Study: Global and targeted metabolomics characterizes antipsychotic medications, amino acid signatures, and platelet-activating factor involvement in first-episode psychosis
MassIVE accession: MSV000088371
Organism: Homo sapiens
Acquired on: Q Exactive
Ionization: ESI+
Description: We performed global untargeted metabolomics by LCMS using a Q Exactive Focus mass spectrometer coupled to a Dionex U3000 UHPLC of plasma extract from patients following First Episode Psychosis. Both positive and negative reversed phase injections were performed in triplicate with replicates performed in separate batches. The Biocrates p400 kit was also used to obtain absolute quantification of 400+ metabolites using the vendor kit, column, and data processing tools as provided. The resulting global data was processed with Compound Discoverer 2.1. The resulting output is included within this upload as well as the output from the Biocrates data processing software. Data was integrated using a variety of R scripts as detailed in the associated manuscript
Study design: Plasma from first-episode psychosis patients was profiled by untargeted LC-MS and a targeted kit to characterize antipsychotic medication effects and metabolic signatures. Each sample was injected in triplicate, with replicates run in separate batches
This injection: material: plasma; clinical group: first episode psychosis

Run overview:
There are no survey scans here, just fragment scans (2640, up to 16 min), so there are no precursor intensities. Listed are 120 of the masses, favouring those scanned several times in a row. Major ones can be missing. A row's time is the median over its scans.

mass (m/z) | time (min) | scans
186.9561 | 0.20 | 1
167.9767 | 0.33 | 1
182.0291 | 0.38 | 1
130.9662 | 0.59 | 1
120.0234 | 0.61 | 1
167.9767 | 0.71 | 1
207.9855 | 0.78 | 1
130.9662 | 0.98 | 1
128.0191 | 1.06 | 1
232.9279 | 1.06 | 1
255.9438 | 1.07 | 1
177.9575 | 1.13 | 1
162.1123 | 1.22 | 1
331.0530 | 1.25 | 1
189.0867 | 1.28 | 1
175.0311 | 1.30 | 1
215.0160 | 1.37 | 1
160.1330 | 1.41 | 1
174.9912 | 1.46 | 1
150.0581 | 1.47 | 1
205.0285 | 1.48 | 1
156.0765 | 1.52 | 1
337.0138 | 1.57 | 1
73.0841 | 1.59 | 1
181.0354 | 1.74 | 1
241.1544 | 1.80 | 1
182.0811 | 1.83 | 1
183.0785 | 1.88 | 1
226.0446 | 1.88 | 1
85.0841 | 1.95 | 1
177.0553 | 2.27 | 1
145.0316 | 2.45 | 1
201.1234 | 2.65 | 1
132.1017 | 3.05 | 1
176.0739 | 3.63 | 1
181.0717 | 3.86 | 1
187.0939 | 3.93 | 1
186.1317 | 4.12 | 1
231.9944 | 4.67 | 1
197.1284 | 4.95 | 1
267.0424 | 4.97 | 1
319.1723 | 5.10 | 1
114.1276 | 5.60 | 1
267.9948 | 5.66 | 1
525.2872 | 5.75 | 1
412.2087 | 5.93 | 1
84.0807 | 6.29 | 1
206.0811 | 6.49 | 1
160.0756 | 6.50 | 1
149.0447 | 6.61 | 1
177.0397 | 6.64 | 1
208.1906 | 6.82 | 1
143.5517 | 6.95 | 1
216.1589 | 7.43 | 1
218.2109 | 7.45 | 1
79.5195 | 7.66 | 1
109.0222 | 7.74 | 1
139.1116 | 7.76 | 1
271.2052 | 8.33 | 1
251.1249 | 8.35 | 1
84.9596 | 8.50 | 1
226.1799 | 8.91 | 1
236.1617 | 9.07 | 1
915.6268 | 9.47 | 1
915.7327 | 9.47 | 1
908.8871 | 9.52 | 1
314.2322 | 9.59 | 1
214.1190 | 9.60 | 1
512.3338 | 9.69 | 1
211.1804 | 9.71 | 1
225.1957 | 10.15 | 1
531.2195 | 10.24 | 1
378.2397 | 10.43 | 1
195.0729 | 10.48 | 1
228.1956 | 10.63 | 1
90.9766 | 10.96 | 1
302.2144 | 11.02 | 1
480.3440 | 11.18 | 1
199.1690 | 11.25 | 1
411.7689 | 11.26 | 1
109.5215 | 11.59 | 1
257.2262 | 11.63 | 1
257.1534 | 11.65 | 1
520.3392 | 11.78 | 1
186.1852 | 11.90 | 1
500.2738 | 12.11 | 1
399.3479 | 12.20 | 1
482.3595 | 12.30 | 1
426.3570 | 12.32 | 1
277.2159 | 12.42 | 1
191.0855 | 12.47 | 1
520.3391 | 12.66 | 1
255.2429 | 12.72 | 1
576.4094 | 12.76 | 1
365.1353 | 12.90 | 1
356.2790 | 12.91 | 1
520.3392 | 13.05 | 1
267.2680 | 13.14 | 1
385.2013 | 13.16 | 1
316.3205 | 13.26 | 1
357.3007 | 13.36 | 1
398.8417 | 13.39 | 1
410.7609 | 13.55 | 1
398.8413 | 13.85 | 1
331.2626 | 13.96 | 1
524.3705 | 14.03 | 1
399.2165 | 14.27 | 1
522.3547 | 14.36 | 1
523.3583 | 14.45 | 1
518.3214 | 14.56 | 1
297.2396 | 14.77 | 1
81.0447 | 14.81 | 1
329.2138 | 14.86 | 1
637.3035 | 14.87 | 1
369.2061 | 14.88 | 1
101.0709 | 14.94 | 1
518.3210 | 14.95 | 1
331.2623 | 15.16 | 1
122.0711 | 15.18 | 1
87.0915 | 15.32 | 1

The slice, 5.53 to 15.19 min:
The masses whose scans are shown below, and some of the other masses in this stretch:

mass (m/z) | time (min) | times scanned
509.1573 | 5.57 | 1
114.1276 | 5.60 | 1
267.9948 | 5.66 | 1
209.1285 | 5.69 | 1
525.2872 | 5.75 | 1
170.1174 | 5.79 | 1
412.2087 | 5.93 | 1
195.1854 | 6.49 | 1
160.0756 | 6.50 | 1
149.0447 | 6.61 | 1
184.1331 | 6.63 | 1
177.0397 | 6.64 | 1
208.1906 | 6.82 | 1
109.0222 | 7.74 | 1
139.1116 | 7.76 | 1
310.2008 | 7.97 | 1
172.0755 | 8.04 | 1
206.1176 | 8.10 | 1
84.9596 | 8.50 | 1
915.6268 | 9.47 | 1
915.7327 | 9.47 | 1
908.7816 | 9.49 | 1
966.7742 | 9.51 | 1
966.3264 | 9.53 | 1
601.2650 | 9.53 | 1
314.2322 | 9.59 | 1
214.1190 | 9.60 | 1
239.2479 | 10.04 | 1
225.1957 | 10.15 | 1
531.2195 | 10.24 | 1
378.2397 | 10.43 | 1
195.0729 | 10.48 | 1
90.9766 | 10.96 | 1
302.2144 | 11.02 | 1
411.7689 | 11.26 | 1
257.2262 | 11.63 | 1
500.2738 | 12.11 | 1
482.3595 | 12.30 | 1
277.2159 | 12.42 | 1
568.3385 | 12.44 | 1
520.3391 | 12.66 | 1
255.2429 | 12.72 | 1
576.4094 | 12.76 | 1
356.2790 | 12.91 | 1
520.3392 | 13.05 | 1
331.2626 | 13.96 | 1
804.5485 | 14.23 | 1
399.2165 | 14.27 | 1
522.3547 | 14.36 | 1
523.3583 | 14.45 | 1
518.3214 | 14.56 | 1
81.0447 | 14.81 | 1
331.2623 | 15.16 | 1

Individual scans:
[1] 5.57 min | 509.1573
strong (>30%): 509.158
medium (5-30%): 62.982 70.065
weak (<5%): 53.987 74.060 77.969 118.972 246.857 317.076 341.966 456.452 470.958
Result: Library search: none. Formula: undetermined. Low-mass fragments fit 74.060 C3H8NO+, 70.065 C4H8N+.

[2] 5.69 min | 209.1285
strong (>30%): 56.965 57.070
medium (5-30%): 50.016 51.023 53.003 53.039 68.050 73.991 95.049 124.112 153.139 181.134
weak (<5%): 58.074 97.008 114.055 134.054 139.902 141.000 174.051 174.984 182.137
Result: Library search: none. Formula: undetermined. Mass differences fit CO to 181.134. Low-mass fragments fit 153.139 C9H17N2+, 124.112 C8H14N+, 95.049 C6H7O+, 68.050 C4H6N+, 57.070 C4H9+, 53.039 C4H5+, 51.023 C4H3+.

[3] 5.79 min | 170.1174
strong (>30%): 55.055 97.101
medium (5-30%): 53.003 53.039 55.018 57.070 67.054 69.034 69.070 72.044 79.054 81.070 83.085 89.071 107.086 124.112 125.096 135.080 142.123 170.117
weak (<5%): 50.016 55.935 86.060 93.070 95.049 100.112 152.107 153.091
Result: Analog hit: Azelaic acid | O=C(O)CCCCCCCC(=O)O | [M+H-H2O]+ | delta -0.9840 | +HN -O. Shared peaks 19, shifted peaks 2. That gives C9H16NO2+. Reads as O replaced by NH (such as acid to amide). Treat the relationship as a lead only.
Annotated peaks: 53.039 C4H5+ loss of C5H11NO2; 55.018 C3H3O+ loss of C6H13NO; 55.055 C4H7+ loss of C5H9NO2; 67.054 C5H7+ loss of C4H9NO2; 69.034 C4H5O+ loss of C5H11NO; 69.070 C5H9+ loss of C4H7NO2; 72.044 C3H6NO+ loss of C6H10O; 79.054 C6H7+ loss of C3H9NO2; 81.070 C6H9+ loss of C3H7NO2; 83.085 C6H11+ loss of C3H5NO2; 86.060 C4H8NO+ loss of C5H8O; 93.070 C7H9+ loss of C2H7NO2; 97.101 C7H13+ loss of C2H3NO2; 100.112 C6H14N+ loss of C3H2O2; 107.086 C8H11+ loss of CH5NO2; 124.112 C8H14N+ loss of CH2O2; 125.096 C8H13O+ loss of CH3NO; 135.080 C9H11O+ loss of H2O + NH3; 170.117 C9H16NO2+ precursor

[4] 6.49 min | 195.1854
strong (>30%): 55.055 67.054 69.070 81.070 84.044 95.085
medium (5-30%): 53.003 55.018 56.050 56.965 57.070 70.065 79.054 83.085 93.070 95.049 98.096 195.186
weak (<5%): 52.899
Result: The ion is C12H23N2+. Confidence 0.99.
Annotated peaks: 55.055 C4H7+ loss of C8H16N2; 56.050 C3H6N+ loss of C9H17N; 57.070 C4H9+ loss of C8H14N2; 67.054 C5H7+ loss of C7H16N2; 69.070 C5H9+ loss of C7H14N2; 70.065 C4H8N+ loss of C8H15N; 79.054 C6H7+ loss of C6H16N2; 81.070 C6H9+ loss of C6H14N2; 83.085 C6H11+ loss of C6H12N2; 93.070 C7H9+ loss of C5H14N2; 95.085 C7H11+ loss of C5H12N2; 98.096 C6H12N+ loss of C6H11N; 195.186 C12H23N2+ precursor

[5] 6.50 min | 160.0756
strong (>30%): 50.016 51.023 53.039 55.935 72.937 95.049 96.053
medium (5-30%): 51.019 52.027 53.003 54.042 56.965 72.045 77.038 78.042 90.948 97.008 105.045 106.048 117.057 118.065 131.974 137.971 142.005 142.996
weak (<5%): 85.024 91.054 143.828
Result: The ion is C10H10NO+. Possibly formed in the source. Much of the strong signal is not assigned to this ion.

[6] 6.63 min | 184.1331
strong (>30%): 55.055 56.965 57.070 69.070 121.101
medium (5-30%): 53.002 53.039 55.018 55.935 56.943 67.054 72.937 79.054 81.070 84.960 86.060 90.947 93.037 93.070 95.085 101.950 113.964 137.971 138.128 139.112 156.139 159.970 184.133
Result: The ion is C10H18NO2+. Confidence 0.98.
Annotated peaks: 53.002 C3HO+ loss of C7H17NO; 53.039 C4H5+ loss of C6H13NO2; 55.018 C3H3O+ loss of C7H15NO; 55.055 C4H7+ loss of C6H11NO2; 57.070 C4H9+ loss of C6H9NO2; 67.054 C5H7+ loss of C5H11NO2; 69.070 C5H9+ loss of C5H9NO2; 79.054 C6H7+ loss of C4H11NO2; 81.070 C6H9+ loss of C4H9NO2; 86.060 C4H8NO+ loss of C6H10O; 93.070 C7H9+ loss of C3H9NO2; 95.085 C7H11+ loss of C3H7NO2; 121.101 C9H13+ loss of CH5NO2; 138.128 C9H16N+ loss of CH2O2; 139.112 C9H15O+ loss of CH3NO; 156.139 C9H18NO+ loss of CO; 184.133 C10H18NO2+ precursor

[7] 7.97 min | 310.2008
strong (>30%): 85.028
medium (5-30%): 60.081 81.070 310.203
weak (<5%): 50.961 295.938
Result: The ion is C17H28NO4+. Confidence 1.00.
Annotated peaks: 60.081 C3H10N+; 81.070 C6H9+; 85.028 C4H5O2+; 310.203 C17H28NO4+ precursor

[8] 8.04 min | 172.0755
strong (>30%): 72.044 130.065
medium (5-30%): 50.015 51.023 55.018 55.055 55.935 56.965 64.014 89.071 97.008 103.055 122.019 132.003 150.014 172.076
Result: The ion is C11H10NO+. Confidence 1.00.
Annotated peaks: 50.015 C4H2+•; 51.023 C4H3+ loss of C7H7NO; 55.018 C3H3O+ loss of C8H7N; 72.044 C3H6NO+ loss of C8H4; 103.055 C8H7+ loss of C3H3NO; 130.065 C9H8N+ loss of C2H2O; 172.076 C11H10NO+ precursor
Ranked candidates for C11H11NO2 [M+H-H2O]+: 22% Indole-3-propionic acid, O=C(O)CCc1c[nH]c2ccccc12; 78% not listed

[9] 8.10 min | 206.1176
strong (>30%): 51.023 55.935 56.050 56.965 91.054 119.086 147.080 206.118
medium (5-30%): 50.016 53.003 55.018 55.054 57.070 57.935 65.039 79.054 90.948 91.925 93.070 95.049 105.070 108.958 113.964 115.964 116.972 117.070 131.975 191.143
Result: The ion is C12H16NO2+. A better scan would help confirm this. Confidence 0.96.
Annotated peaks: 51.023 C4H3+ loss of C8H13NO2; 53.003 C3HO+ loss of C9H15NO; 55.018 C3H3O+ loss of C9H13NO; 55.054 C4H7+ loss of C8H9NO2; 56.050 C3H6N+ loss of C9H10O2; 57.070 C4H9+ loss of C8H7NO2; 65.039 C5H5+ loss of C7H11NO2; 79.054 C6H7+ loss of C6H9NO2; 91.054 C7H7+ loss of C5H9NO2; 93.070 C7H9+ loss of C5H7NO2; 95.049 C6H7O+ loss of C6H9NO; 105.070 C8H9+ loss of C4H7NO2; 117.070 C9H9+ loss of C3H7NO2; 119.086 C9H11+ loss of C3H5NO2; 147.080 C10H11O+ loss of C2H5NO; 206.118 C12H16NO2+ precursor

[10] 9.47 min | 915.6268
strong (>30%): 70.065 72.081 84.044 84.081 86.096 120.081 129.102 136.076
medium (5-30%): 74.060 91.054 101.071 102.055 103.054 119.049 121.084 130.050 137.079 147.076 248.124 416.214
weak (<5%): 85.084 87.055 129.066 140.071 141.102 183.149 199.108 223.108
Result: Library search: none. Formula: undetermined. Low-mass fragments fit 147.076 C5H11N2O3+, 136.076 C8H10NO+, 130.050 C5H8NO3+, 129.102 C6H13N2O+, 120.081 C8H10N+, 103.054 C8H7+, 102.055 C4H8NO2+, 101.071 C4H9N2O+, 91.054 C7H7+, 86.096 C5H12N+, 84.081 C5H10N+, 84.044 C4H6NO+, 74.060 C3H8NO+, 72.081 C4H10N+, 70.065 C4H8N+.

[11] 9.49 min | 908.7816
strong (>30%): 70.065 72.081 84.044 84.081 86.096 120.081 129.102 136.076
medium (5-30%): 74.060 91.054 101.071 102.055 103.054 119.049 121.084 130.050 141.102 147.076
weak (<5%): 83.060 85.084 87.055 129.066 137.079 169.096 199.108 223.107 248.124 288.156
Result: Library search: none. Formula: undetermined. Low-mass fragments fit 147.076 C5H11N2O3+, 141.102 C7H13N2O+, 136.076 C8H10NO+, 130.050 C5H8NO3+, 129.102 C6H13N2O+, 120.081 C8H10N+, 103.054 C8H7+, 102.055 C4H8NO2+, 101.071 C4H9N2O+, 91.054 C7H7+, 86.096 C5H12N+, 84.081 C5H10N+, 84.044 C4H6NO+, 74.060 C3H8NO+, 72.081 C4H10N+, 70.065 C4H8N+.

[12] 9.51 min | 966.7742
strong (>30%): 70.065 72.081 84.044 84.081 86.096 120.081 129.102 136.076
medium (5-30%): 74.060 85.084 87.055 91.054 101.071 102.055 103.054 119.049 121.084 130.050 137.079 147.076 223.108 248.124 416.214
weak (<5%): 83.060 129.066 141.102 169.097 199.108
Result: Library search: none. Formula: undetermined. Low-mass fragments fit 147.076 C5H11N2O3+, 136.076 C8H10NO+, 130.050 C5H8NO3+, 129.102 C6H13N2O+, 120.081 C8H10N+, 103.054 C8H7+, 102.055 C4H8NO2+, 101.071 C4H9N2O+, 91.054 C7H7+, 87.055 C3H7N2O+, 86.096 C5H12N+, 84.081 C5H10N+, 84.044 C4H6NO+, 74.060 C3H8NO+, 72.081 C4H10N+, 70.065 C4H8N+.

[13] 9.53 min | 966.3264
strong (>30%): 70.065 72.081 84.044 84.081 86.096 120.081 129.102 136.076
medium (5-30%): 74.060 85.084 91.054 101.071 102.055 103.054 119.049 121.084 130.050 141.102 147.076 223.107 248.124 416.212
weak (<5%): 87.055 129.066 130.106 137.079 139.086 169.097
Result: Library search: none. Formula: undetermined. Low-mass fragments fit 147.076 C5H11N2O3+, 136.076 C8H10NO+, 130.050 C5H8NO3+, 129.102 C6H13N2O+, 120.081 C8H10N+, 103.054 C8H7+, 102.055 C4H8NO2+, 101.071 C4H9N2O+, 91.054 C7H7+, 86.096 C5H12N+, 84.081 C5H10N+, 84.044 C4H6NO+, 74.060 C3H8NO+, 72.081 C4H10N+, 70.065 C4H8N+.

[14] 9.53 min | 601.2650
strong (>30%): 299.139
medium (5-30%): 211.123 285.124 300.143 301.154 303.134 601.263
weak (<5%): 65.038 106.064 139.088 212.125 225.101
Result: The ion is C33H37N4O7+. Confidence 0.95.
Annotated peaks: 65.038 C5H5+; 211.123 C14H15N2+; 225.101 C14H13N2O+; 285.124 C16H17N2O3+; 299.139 C17H19N2O3+; 301.154 C17H21N2O3+; 303.134 C16H19N2O4+; 601.263 C33H37N4O7+ precursor

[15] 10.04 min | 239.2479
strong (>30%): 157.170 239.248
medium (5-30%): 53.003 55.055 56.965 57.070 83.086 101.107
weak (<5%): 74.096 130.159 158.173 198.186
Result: The ion is C15H31N2+. Confidence 0.97.
Annotated peaks: 55.055 C4H7+ loss of C11H24N2; 57.070 C4H9+ loss of C11H22N2; 83.086 C6H11+ loss of C9H20N2; 101.107 C5H13N2+ loss of C10H18; 130.159 C8H20N+ loss of C7H11N; 157.170 C9H21N2+ loss of C6H10; 239.248 C15H31N2+ precursor

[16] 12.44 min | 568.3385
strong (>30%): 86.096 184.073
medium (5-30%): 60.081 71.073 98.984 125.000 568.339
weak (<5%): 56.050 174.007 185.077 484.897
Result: The ion is C30H51NO7P+. Confidence 1.00. Class: Glycerophospholipids.
Annotated peaks: 60.081 C3H10N+; 86.096 C5H12N+; 98.984 H4O4P+; 125.000 C2H6O4P+; 184.073 C5H15NO4P+; 568.339 C30H51NO7P+ precursor

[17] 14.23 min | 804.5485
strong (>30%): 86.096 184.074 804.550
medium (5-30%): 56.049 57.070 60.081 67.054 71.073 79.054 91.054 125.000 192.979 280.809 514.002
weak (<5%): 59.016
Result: Lipid: PC 38:7 (C46H78NO8P, [M+H]+). Sum composition; the individual chains are not resolved.
Annotated peaks: 56.049 C3H6N+; 57.070 C4H9+; 60.081 C3H10N+; 67.054 C5H7+; 79.054 C6H7+; 86.096 C5H12N+; 91.054 C7H7+; 125.000 C2H6O4P+; 184.074 C5H15NO4P+; 804.550 C46H79NO8P+ precursor

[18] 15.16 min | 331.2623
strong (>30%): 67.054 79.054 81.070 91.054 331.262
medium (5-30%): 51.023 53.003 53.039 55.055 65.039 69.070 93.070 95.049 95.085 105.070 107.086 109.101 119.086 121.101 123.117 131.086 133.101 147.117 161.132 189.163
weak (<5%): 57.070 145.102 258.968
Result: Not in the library, but it fragments like FA 18:4 offset by +54.0470 = +C4H6. (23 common, 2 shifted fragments) So [M+H]+ of C22H34O2. The link is tentative.
Annotated peaks: 51.023 C4H3+; 53.039 C4H5+; 55.055 C4H7+; 57.070 C4H9+; 65.039 C5H5+; 67.054 C5H7+; 69.070 C5H9+; 79.054 C6H7+; 81.070 C6H9+; 91.054 C7H7+; 93.070 C7H9+; 95.049 C6H7O+; 95.085 C7H11+; 105.070 C8H9+; 107.086 C8H11+; 109.101 C8H13+; 119.086 C9H11+; 121.101 C9H13+; 123.117 C9H15+; 131.086 C10H11+; 133.101 C10H13+ loss of C12H22O2; 145.102 C11H13+ loss of C11H22O2; 147.117 C11H15+ loss of C11H20O2; 161.132 C12H17+ loss of C10H18O2; 189.163 C14H21+ loss of C8H14O2; 331.262 C22H35O2+ precursor

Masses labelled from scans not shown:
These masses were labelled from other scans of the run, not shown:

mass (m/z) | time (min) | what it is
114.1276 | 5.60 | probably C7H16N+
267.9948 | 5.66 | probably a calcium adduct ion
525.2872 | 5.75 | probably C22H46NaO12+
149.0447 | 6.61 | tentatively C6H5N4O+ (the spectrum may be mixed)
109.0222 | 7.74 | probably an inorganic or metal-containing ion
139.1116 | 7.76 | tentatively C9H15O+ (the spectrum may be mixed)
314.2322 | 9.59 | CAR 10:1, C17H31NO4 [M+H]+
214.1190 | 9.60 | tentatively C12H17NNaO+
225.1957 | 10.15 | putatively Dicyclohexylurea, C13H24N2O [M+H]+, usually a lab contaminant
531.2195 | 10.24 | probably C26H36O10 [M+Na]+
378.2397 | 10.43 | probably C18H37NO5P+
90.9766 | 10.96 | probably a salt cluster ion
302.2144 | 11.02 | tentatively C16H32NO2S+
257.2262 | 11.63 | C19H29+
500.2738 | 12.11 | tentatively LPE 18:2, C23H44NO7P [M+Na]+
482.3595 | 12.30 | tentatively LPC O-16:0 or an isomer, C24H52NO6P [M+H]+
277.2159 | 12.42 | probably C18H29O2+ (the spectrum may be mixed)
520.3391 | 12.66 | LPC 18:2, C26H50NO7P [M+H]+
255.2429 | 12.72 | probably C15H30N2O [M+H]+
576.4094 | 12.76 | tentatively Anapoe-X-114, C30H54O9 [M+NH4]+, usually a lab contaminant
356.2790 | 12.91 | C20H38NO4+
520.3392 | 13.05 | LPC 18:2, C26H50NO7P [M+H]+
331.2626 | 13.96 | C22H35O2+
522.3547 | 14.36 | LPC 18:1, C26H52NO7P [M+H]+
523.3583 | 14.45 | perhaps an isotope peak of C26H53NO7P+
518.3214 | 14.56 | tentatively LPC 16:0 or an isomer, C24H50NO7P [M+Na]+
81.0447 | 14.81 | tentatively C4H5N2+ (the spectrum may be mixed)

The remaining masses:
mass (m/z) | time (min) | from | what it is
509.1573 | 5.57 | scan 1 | unassigned
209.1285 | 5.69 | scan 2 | unassigned
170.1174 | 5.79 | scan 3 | C9H16NO2+
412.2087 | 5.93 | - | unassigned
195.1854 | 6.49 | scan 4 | C12H23N2+
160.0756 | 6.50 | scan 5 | probably C10H10NO+ (the spectrum may be mixed)
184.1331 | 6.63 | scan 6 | C10H18NO2+
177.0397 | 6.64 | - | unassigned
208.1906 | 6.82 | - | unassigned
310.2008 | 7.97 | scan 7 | C17H28NO4+
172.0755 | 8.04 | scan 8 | C11H10NO+
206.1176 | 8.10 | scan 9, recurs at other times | probably C12H16NO2+ (perhaps background, or a peak's tail)
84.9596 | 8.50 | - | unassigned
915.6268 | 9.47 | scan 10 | unassigned
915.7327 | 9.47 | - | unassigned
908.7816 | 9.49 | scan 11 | unassigned
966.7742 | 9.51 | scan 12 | unassigned
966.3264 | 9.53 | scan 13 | unassigned
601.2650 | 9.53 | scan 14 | C33H37N4O7+
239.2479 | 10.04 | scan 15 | C15H31N2+
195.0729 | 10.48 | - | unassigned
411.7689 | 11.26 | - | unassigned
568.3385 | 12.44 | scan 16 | C30H51NO7P+
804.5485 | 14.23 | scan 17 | PC 38:7, C46H78NO8P [M+H]+
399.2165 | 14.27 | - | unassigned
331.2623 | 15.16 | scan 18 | probably C22H34O2 [M+H]+